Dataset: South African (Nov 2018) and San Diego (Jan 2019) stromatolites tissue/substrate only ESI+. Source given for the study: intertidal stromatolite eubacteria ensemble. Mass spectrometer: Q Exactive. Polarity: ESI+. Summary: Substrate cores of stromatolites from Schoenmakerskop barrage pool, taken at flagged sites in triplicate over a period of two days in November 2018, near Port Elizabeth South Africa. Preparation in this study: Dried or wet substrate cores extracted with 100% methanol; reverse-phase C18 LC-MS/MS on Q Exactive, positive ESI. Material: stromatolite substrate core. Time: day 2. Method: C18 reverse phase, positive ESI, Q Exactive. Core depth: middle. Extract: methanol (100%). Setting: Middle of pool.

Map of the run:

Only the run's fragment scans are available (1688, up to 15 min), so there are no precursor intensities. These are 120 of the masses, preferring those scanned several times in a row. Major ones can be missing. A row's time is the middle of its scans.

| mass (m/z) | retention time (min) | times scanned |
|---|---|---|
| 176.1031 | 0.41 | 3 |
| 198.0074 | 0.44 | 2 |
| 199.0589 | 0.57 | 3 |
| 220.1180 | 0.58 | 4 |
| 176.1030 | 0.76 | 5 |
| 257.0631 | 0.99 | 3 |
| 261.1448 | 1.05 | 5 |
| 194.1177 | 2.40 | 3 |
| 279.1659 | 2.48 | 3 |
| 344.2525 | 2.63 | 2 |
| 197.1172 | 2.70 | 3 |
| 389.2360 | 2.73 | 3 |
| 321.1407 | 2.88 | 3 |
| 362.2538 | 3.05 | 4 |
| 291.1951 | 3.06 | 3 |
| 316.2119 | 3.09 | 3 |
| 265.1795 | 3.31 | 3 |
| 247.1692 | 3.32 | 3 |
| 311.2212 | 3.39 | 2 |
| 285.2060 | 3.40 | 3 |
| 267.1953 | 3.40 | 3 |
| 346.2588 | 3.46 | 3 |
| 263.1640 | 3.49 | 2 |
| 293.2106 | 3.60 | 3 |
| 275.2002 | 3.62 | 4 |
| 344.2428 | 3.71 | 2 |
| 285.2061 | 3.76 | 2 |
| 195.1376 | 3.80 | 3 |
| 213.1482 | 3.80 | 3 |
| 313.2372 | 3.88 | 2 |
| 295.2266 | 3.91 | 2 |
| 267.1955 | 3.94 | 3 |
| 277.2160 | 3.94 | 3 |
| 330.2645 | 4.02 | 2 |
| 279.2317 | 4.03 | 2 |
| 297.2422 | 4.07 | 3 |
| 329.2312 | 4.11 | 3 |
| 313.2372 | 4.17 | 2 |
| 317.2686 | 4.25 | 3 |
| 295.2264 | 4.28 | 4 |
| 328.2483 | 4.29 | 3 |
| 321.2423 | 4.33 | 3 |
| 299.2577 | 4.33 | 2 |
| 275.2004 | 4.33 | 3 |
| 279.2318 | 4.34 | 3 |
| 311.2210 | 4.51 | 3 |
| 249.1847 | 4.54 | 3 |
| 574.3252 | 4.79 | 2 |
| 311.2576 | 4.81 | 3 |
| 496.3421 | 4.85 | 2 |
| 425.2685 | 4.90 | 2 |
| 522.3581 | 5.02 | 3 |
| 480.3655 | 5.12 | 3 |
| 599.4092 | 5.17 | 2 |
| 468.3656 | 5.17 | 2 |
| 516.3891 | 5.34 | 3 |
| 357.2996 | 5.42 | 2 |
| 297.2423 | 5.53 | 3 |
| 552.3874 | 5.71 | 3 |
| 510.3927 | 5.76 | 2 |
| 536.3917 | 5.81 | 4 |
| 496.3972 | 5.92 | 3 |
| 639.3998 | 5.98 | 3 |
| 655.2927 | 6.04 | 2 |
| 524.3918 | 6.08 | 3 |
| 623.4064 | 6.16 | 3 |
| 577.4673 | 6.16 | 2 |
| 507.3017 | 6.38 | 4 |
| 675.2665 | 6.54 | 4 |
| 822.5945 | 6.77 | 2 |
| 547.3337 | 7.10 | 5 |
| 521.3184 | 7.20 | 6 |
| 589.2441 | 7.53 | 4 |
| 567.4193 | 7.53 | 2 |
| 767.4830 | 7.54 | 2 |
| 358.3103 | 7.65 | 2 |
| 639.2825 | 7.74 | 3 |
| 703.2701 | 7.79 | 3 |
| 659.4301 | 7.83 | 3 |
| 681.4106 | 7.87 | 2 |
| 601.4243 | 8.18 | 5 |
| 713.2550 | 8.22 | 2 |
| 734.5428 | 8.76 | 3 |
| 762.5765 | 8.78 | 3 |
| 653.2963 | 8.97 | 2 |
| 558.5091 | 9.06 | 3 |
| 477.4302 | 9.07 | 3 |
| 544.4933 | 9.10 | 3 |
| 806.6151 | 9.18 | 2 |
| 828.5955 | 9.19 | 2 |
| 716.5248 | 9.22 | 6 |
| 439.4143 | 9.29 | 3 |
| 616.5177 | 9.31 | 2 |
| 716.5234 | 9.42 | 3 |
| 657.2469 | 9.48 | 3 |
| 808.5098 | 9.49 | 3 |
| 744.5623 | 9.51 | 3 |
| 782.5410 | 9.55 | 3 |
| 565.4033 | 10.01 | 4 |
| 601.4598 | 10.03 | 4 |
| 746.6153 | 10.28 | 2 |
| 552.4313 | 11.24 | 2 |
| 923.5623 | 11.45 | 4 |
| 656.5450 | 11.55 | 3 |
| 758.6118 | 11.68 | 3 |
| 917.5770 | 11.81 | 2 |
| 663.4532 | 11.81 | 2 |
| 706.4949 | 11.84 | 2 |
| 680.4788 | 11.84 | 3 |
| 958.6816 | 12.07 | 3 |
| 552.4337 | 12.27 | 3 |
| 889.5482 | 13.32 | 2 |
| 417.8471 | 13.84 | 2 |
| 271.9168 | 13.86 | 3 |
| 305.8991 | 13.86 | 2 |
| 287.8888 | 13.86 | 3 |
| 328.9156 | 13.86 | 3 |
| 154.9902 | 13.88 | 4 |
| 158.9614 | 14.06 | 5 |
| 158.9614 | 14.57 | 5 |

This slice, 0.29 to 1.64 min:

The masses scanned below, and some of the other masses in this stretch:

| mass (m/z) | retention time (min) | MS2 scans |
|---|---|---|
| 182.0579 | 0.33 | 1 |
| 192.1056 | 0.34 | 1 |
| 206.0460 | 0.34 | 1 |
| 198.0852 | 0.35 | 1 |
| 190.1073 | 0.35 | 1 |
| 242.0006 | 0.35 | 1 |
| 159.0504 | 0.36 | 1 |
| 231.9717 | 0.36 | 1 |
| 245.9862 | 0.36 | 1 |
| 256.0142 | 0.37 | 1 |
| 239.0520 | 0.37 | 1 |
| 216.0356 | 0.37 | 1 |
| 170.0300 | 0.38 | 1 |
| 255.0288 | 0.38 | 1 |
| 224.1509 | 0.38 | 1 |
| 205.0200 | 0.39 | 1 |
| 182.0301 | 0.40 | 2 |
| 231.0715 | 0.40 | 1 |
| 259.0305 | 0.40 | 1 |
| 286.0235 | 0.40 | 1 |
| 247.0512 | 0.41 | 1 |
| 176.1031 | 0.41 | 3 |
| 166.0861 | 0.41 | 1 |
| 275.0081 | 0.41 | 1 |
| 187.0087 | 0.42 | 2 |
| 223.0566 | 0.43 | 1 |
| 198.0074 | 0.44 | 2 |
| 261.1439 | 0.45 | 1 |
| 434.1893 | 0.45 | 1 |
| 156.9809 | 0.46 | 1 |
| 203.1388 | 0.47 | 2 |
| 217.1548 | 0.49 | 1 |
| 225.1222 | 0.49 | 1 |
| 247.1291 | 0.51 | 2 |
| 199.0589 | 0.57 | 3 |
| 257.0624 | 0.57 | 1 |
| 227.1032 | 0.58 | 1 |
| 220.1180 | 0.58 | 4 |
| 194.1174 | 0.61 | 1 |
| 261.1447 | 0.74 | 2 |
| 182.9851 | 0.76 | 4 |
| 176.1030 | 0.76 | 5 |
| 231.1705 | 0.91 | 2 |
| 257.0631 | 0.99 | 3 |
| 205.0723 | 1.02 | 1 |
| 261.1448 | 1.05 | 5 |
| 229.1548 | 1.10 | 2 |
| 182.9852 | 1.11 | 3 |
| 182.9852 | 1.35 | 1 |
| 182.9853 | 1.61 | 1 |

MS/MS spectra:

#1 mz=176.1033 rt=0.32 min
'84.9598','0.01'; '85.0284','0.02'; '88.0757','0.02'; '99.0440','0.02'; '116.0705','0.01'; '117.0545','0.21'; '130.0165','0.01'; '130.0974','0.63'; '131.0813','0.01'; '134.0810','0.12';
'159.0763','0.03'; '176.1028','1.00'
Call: C6H14N3O3+; most likely C6H13N3O3 as [M+H]+. No structure assigned. (p = 0.99).
Structure candidates for C6H13N3O3 [M+H]+, most likely first:
  5-Guanidino-2-hydroxypentanoic acid, N=C(N)NCCCC(O)C(=O)O, p=0.25
  other, p=0.75
Fragment ions:
  176.1028 = C6H14N3O3+ precursor
  159.0763 = C6H11N2O3+
  134.0810 = C5H12NO3+
  130.0974 = C5H12N3O+
  117.0545 = C5H9O3+

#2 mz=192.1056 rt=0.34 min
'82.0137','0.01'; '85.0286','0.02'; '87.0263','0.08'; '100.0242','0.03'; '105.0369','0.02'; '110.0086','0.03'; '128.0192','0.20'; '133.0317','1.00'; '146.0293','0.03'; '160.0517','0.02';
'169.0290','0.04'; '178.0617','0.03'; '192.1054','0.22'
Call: The ion is C8H18NO2S+. (p = 1.00).
Fragment ions:
  192.1054 = C8H18NO2S+ precursor
  133.0317 = C5H9O2S+
  87.0263 = C4H7S+

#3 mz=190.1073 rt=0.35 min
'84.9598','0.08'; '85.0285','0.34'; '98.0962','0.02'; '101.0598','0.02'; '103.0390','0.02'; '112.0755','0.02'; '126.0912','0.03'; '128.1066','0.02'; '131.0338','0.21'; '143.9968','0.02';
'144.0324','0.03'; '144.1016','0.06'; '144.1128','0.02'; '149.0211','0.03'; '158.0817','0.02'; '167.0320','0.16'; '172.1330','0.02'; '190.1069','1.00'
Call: The ion is C8H16NO4+. (p = 1.00).
Fragment ions:
  190.1069 = C8H16NO4+ precursor
  158.0817 = C7H12NO3+
  144.1016 = C7H14NO2+
  131.0338 = C5H7O4+
  128.1066 = C7H14NO+
  126.0912 = C7H12NO+
  112.0755 = C6H10NO+
  103.0390 = C4H7O3+
  101.0598 = C5H9O2+
  98.0962 = C6H12N+
  85.0285 = C4H5O2+

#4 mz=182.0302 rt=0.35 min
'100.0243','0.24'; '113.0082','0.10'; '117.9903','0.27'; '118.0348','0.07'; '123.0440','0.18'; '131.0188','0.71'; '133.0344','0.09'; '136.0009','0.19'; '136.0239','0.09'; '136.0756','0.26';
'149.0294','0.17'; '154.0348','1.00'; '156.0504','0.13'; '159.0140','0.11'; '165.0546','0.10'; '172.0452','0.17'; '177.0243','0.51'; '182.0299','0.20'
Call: Mass differences fit CO to 154.0348.

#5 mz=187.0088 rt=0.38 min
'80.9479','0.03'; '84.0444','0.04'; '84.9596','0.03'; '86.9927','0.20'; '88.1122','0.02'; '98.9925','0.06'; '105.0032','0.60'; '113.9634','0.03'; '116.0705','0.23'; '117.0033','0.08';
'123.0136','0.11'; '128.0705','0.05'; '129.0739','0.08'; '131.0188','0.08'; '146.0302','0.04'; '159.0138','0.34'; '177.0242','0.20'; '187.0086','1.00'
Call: Mass differences fit CO to 159.0138.

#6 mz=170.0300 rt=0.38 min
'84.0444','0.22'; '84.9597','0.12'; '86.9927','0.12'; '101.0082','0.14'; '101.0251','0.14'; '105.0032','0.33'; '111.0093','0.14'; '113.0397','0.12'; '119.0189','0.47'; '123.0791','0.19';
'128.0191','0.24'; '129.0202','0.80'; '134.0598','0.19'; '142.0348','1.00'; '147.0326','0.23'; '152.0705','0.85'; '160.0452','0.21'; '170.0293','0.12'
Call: Mass differences fit CO to 142.0348, C2H2O to 128.0191.

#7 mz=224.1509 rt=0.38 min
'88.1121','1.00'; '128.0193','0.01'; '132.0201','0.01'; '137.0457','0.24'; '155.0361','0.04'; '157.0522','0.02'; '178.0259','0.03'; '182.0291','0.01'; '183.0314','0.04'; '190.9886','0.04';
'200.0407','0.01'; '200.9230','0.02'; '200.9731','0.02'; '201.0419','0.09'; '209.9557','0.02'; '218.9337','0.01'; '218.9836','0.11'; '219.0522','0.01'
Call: Fragments with one fitting formula: 137.0457 C5H5N4O+, 88.1121 C5H14N+.

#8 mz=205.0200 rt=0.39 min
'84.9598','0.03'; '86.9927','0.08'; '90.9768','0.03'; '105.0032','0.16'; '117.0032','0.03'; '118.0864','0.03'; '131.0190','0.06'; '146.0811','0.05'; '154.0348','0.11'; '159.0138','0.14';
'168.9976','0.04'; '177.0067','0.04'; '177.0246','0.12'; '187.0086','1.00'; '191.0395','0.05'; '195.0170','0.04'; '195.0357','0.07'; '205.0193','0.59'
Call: Mass differences fit H2O to 187.0086, CO to 177.0246, CH2O2 to 159.0138.

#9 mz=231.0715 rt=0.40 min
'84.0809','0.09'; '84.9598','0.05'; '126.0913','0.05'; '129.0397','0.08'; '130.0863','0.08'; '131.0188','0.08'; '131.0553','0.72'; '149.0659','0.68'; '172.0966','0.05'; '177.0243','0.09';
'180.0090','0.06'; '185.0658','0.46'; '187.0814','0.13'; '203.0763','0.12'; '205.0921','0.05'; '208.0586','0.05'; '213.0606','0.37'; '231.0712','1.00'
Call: Mass differences fit H2O to 213.0606, CO to 203.0763, CO2 to 187.0814, CH2O2 to 185.0658.

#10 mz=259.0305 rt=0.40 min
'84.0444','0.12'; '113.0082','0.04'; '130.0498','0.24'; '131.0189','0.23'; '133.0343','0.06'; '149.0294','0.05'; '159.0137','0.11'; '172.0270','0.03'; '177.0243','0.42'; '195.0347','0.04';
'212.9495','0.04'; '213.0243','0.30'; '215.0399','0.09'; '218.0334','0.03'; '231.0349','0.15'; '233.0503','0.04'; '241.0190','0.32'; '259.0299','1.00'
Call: Mass differences fit H2O to 241.0190, CO to 231.0349, CO2 to 215.0399, CH2O2 to 213.0243. Tentative formulas, best first: C10H12ClN2O2S+ 0.40.

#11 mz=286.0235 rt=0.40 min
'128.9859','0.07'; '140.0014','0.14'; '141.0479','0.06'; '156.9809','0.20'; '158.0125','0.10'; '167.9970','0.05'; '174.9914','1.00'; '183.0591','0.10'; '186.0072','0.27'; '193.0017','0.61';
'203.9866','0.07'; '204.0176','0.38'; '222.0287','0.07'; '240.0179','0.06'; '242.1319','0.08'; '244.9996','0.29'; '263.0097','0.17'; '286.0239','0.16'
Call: Reads as metal adduct ion. (p = 0.58)

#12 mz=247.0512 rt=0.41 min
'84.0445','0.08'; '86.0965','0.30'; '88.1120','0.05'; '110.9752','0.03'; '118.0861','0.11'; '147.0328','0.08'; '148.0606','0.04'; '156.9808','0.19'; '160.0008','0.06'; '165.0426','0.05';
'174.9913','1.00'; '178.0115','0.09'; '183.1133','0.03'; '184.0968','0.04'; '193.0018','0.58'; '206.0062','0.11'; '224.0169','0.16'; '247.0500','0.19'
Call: Fragments with one fitting formula: 84.0445 C4H6NO+.

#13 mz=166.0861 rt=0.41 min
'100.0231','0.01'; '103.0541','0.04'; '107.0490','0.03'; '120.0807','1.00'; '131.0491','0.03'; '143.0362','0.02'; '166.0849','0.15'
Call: C9H11NO2, seen as [M+H]+; assigned to Phenylalanine, NC(Cc1ccccc1)C(=O)O. (p = 0.94).
Structure candidates for C9H11NO2 [M+H]+, most likely first:
  Phenylalanine, NC(Cc1ccccc1)C(=O)O, p=0.94
  other, p=0.06
Fragment ions:
  166.0849 = C9H12NO2+ precursor
  120.0807 = C8H10N+ phenylalanine immonium
  103.0541 = C8H7+

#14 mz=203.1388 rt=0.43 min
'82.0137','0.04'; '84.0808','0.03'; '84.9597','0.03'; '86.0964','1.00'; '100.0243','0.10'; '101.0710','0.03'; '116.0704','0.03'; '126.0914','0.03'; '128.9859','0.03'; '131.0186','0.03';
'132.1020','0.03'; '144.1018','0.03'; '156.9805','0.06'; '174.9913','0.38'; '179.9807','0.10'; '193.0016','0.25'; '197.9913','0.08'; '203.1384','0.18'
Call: C9H19N2O3+; most likely C9H18N2O3 as [M+H]+. No structure assigned. (p = 0.90).
Fragment ions:
  203.1384 = C9H19N2O3+ precursor
  86.0964 = C5H12N+

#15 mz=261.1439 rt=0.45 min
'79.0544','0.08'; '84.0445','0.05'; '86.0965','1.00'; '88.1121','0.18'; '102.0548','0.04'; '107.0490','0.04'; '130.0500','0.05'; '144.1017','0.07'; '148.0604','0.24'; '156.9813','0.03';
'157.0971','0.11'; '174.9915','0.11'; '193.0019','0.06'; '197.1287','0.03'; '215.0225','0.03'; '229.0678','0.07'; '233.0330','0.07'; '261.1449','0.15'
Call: C11H21N2O5+; most likely C11H20N2O5 as [M+H]+. No structure assigned. (p = 0.87). Class: Carboxylic acids and derivatives.
Fragment ions:
  261.1449 = C11H21N2O5+ precursor
  157.0971 = C7H13N2O2+
  148.0604 = C5H10NO4+
  144.1017 = C7H14NO2+
  130.0500 = C5H8NO3+
  107.0490 = C7H7O+
  88.1121 = C5H14N+
  86.0965 = C5H12N+
  84.0445 = C4H6NO+
  79.0544 = C6H7+

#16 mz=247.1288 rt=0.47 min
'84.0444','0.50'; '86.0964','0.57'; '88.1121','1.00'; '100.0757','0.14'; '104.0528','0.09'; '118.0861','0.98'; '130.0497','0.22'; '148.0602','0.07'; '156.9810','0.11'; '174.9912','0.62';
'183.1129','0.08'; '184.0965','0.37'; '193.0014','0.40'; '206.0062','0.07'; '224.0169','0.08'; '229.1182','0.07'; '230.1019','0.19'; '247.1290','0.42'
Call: C10H19N2O5+; most likely C10H18N2O5 as [M+H]+. No structure assigned. (p = 0.98).
Structure candidates for C10H18N2O5 [M+H]+, most likely first:
  gamma-glutamylvaline, CC(C)C(NC(=O)CCC(N)C(=O)O)C(=O)O, p=0.36
  2-amino-5-[[(1S)-1-carboxybutyl]amino]-5-oxopentanoic acid, CCCC(NC(=O)CCC(N)C(=O)O)C(=O)O, p=0.17
  other, p=0.47
Fragment ions:
  247.1290 = C10H19N2O5+ precursor
  230.1019 = C10H16NO5+
  229.1182 = C10H17N2O4+
  184.0965 = C9H14NO3+
  183.1129 = C9H15N2O2+
  148.0602 = C5H10NO4+
  130.0497 = C5H8NO3+
  118.0861 = C5H12NO2+
  100.0757 = C5H10NO+
  88.1121 = C5H14N+
  86.0964 = C5H12N+
  84.0444 = C4H6NO+

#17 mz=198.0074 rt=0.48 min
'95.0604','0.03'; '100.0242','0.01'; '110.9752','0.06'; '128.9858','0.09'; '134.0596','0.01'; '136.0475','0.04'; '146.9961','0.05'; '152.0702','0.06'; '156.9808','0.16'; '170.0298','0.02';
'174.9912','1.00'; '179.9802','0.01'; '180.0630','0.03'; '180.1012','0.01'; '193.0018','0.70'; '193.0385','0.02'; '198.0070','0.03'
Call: Reads as metal adduct ion. (p = 0.61)

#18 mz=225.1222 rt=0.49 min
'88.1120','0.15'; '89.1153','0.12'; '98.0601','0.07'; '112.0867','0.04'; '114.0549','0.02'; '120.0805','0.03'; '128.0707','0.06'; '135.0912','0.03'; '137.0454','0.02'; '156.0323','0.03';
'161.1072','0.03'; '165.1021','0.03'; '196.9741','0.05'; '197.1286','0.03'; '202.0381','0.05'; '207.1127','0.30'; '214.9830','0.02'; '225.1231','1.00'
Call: Best ion formula, uncertain: C11H17N2O3+. A better scan would help confirm this. (p = 0.83).
Fragment ions:
  225.1231 = C11H17N2O3+ precursor
  207.1127 = C11H15N2O2+
  197.1286 = C10H17N2O2+
  165.1021 = C9H13N2O+
  161.1072 = C10H13N2+
  135.0912 = C8H11N2+
  128.0707 = C6H10NO2+
  120.0805 = C8H10N+
  114.0549 = C5H8NO2+
  98.0601 = C5H8NO+
  88.1120 = C5H14N+

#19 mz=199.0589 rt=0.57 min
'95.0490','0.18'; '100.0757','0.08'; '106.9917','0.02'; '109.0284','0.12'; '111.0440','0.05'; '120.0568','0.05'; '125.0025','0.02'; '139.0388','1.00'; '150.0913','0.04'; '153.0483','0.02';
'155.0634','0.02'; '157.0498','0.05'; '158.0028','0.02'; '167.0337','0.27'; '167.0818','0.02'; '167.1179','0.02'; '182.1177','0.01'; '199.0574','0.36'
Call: Best ion formula, uncertain: C7H12NaO5+. (p = 0.51).
Fragment ions:
  199.0574 = C7H12NaO5+ precursor
  157.0498 = C7H9O4+
  139.0388 = C7H7O3+
  111.0440 = C6H7O2+
  109.0284 = C6H5O2+
  95.0490 = C6H7O+

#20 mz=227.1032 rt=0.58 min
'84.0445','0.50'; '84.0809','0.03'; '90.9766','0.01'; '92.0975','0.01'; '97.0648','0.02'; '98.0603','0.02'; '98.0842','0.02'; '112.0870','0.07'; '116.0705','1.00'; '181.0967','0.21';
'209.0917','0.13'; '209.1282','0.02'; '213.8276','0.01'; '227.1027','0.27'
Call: [M+H]+ of C10H14N2O4. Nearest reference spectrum PyroGlu-Pro, O=C1CCC(C(=O)N2CCCC2C(=O)O)N1; the fit is partial, so an isomer is as likely.
Fragment ions:
  227.1027 = C10H15N2O4+ precursor
  209.0917 = C10H13N2O3+
  181.0967 = C9H13N2O2+
  116.0705 = C5H10NO2+
  84.0809 = C5H10N+
  84.0445 = C4H6NO+

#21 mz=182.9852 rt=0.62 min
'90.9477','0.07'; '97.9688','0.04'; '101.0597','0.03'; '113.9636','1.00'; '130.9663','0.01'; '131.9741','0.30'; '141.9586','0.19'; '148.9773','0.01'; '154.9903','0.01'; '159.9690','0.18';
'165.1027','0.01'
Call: Reads as inorganic or metal-containing ion. (p = 0.80)

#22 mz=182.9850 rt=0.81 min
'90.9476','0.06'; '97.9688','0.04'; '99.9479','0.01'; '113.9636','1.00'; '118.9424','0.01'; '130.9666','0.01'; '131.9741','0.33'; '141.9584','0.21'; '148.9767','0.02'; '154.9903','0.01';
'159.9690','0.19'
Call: Reads as inorganic or metal-containing ion. (p = 0.80)

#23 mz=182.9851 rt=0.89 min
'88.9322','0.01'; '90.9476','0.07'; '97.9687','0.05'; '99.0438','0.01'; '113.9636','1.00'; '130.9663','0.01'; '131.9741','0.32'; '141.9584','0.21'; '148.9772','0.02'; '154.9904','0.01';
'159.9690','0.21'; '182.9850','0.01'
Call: Reads as inorganic or metal-containing ion. (p = 0.80)

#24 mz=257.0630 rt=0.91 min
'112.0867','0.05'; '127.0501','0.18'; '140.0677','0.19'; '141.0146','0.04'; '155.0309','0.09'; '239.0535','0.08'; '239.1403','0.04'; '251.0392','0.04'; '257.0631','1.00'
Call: Mass differences fit H2O to 239.0535. Fragments with one fitting formula: 127.0501 C5H7N2O2+.

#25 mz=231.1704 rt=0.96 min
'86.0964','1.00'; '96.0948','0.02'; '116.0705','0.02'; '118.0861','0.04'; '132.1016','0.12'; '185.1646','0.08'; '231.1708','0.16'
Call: Tentatively H-Ile-Val-OH, CCC(C)C(N)C(=O)NC(C(=O)O)C(C)C or a related isomer (C11H22N2O3, [M+H]+). (p = 0.51).
Fragment ions:
  231.1708 = C11H23N2O3+ precursor
  185.1646 = C10H21N2O+
  132.1016 = C6H14NO2+
  118.0861 = C5H12NO2+
  86.0964 = C5H12N+

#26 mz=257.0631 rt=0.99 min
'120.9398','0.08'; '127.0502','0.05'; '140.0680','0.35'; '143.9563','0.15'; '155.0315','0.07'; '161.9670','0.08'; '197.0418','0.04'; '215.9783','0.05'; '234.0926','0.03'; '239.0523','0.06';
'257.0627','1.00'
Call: Mass differences fit H2O to 239.0523, C2H4O2 to 197.0418. Fragments with one fitting formula: 127.0502 C5H7N2O2+.

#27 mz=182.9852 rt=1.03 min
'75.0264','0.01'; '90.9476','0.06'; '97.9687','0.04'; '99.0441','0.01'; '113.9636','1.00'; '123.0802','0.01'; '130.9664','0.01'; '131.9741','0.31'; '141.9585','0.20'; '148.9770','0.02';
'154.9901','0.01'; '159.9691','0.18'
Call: Reads as inorganic or metal-containing ion. (p = 0.80)

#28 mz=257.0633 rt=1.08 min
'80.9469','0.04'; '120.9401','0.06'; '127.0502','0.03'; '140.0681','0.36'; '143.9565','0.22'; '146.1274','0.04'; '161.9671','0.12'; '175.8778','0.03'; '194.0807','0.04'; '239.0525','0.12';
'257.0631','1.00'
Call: Mass differences fit H2O to 239.0525. Fragments with one fitting formula: 127.0502 C5H7N2O2+.

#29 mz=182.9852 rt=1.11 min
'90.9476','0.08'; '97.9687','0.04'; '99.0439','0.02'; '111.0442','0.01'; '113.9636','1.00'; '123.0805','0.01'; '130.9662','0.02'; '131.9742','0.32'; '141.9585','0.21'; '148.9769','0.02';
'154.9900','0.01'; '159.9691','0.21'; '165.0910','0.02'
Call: Reads as inorganic or metal-containing ion. (p = 0.80)

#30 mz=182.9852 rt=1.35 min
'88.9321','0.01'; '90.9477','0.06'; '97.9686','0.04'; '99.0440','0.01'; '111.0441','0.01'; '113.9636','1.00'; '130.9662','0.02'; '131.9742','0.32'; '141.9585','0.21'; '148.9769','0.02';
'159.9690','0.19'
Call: Reads as inorganic or metal-containing ion. (p = 0.80)

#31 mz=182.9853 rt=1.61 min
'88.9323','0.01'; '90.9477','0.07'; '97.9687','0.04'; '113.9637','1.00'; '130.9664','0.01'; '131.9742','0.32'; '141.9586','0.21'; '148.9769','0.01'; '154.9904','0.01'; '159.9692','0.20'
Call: Reads as inorganic or metal-containing ion. (p = 0.80)

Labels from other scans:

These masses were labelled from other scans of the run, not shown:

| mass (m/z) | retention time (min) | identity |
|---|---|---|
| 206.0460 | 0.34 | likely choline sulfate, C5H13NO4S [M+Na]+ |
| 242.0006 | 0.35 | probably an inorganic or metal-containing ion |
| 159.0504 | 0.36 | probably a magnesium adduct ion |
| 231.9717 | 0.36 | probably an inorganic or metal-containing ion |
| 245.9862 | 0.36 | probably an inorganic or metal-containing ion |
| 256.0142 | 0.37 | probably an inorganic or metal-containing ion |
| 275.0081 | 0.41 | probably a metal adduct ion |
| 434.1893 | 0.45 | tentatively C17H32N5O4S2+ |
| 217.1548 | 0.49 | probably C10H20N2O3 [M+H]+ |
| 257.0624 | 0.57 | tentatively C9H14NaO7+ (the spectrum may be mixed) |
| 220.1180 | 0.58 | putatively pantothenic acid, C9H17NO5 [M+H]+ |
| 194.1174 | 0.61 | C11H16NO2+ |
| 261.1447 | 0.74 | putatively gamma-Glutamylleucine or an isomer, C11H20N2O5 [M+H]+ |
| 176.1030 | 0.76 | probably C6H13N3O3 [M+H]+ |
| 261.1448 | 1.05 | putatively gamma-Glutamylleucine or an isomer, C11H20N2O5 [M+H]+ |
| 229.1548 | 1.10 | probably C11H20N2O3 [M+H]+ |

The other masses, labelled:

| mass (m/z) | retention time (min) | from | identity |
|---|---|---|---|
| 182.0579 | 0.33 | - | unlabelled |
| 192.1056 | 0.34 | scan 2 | C8H18NO2S+ |
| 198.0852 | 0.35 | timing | probably [M+Na]+ of the molecule that gives 176.1031 (C6H13N3O3) |
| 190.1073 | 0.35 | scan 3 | C8H16NO4+ |
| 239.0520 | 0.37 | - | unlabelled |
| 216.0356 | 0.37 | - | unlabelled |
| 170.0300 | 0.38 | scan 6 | unlabelled |
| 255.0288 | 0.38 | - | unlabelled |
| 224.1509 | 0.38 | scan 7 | unlabelled |
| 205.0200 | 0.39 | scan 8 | unlabelled |
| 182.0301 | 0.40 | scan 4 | unlabelled |
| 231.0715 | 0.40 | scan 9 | unlabelled |
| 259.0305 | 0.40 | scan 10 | unlabelled |
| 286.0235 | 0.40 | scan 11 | probably a metal adduct ion |
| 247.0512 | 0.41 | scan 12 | unlabelled |
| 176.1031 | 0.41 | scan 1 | probably C6H13N3O3 [M+H]+ |
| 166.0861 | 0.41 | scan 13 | Phenylalanine, C9H11NO2 [M+H]+ |
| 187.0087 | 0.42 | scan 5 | unlabelled |
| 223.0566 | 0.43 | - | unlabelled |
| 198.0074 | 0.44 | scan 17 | probably a metal adduct ion |
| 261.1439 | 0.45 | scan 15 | probably C11H20N2O5 [M+H]+ |
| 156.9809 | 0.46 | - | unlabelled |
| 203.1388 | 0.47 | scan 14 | probably C9H18N2O3 [M+H]+ |
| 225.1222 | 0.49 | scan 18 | tentatively C11H17N2O3+ |
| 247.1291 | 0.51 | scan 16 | probably C10H18N2O5 [M+H]+ |
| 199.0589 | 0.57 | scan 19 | tentatively C7H12NaO5+ |
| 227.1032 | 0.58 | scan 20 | tentatively PyroGlu-Pro or an isomer, C10H14N2O4 [M+H]+ |
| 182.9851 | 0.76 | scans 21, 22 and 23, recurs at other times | probably an inorganic or metal-containing ion (perhaps background, or a peak's tail) |
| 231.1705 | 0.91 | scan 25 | tentatively H-Ile-Val-OH or an isomer, C11H22N2O3 [M+H]+ |
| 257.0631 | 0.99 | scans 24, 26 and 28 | unlabelled |
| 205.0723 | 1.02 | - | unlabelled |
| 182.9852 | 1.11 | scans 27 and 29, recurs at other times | probably an inorganic or metal-containing ion (perhaps background, or a peak's tail) |
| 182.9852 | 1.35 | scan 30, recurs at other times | probably an inorganic or metal-containing ion (perhaps background, or a peak's tail) |
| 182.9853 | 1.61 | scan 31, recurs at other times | probably an inorganic or metal-containing ion (perhaps background, or a peak's tail) |

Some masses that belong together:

- At 0.41 min, 2 masses probably come from one molecule, C6H13N3O3: 176.1031 [M+H]+ and 198.0852 [M+Na]+.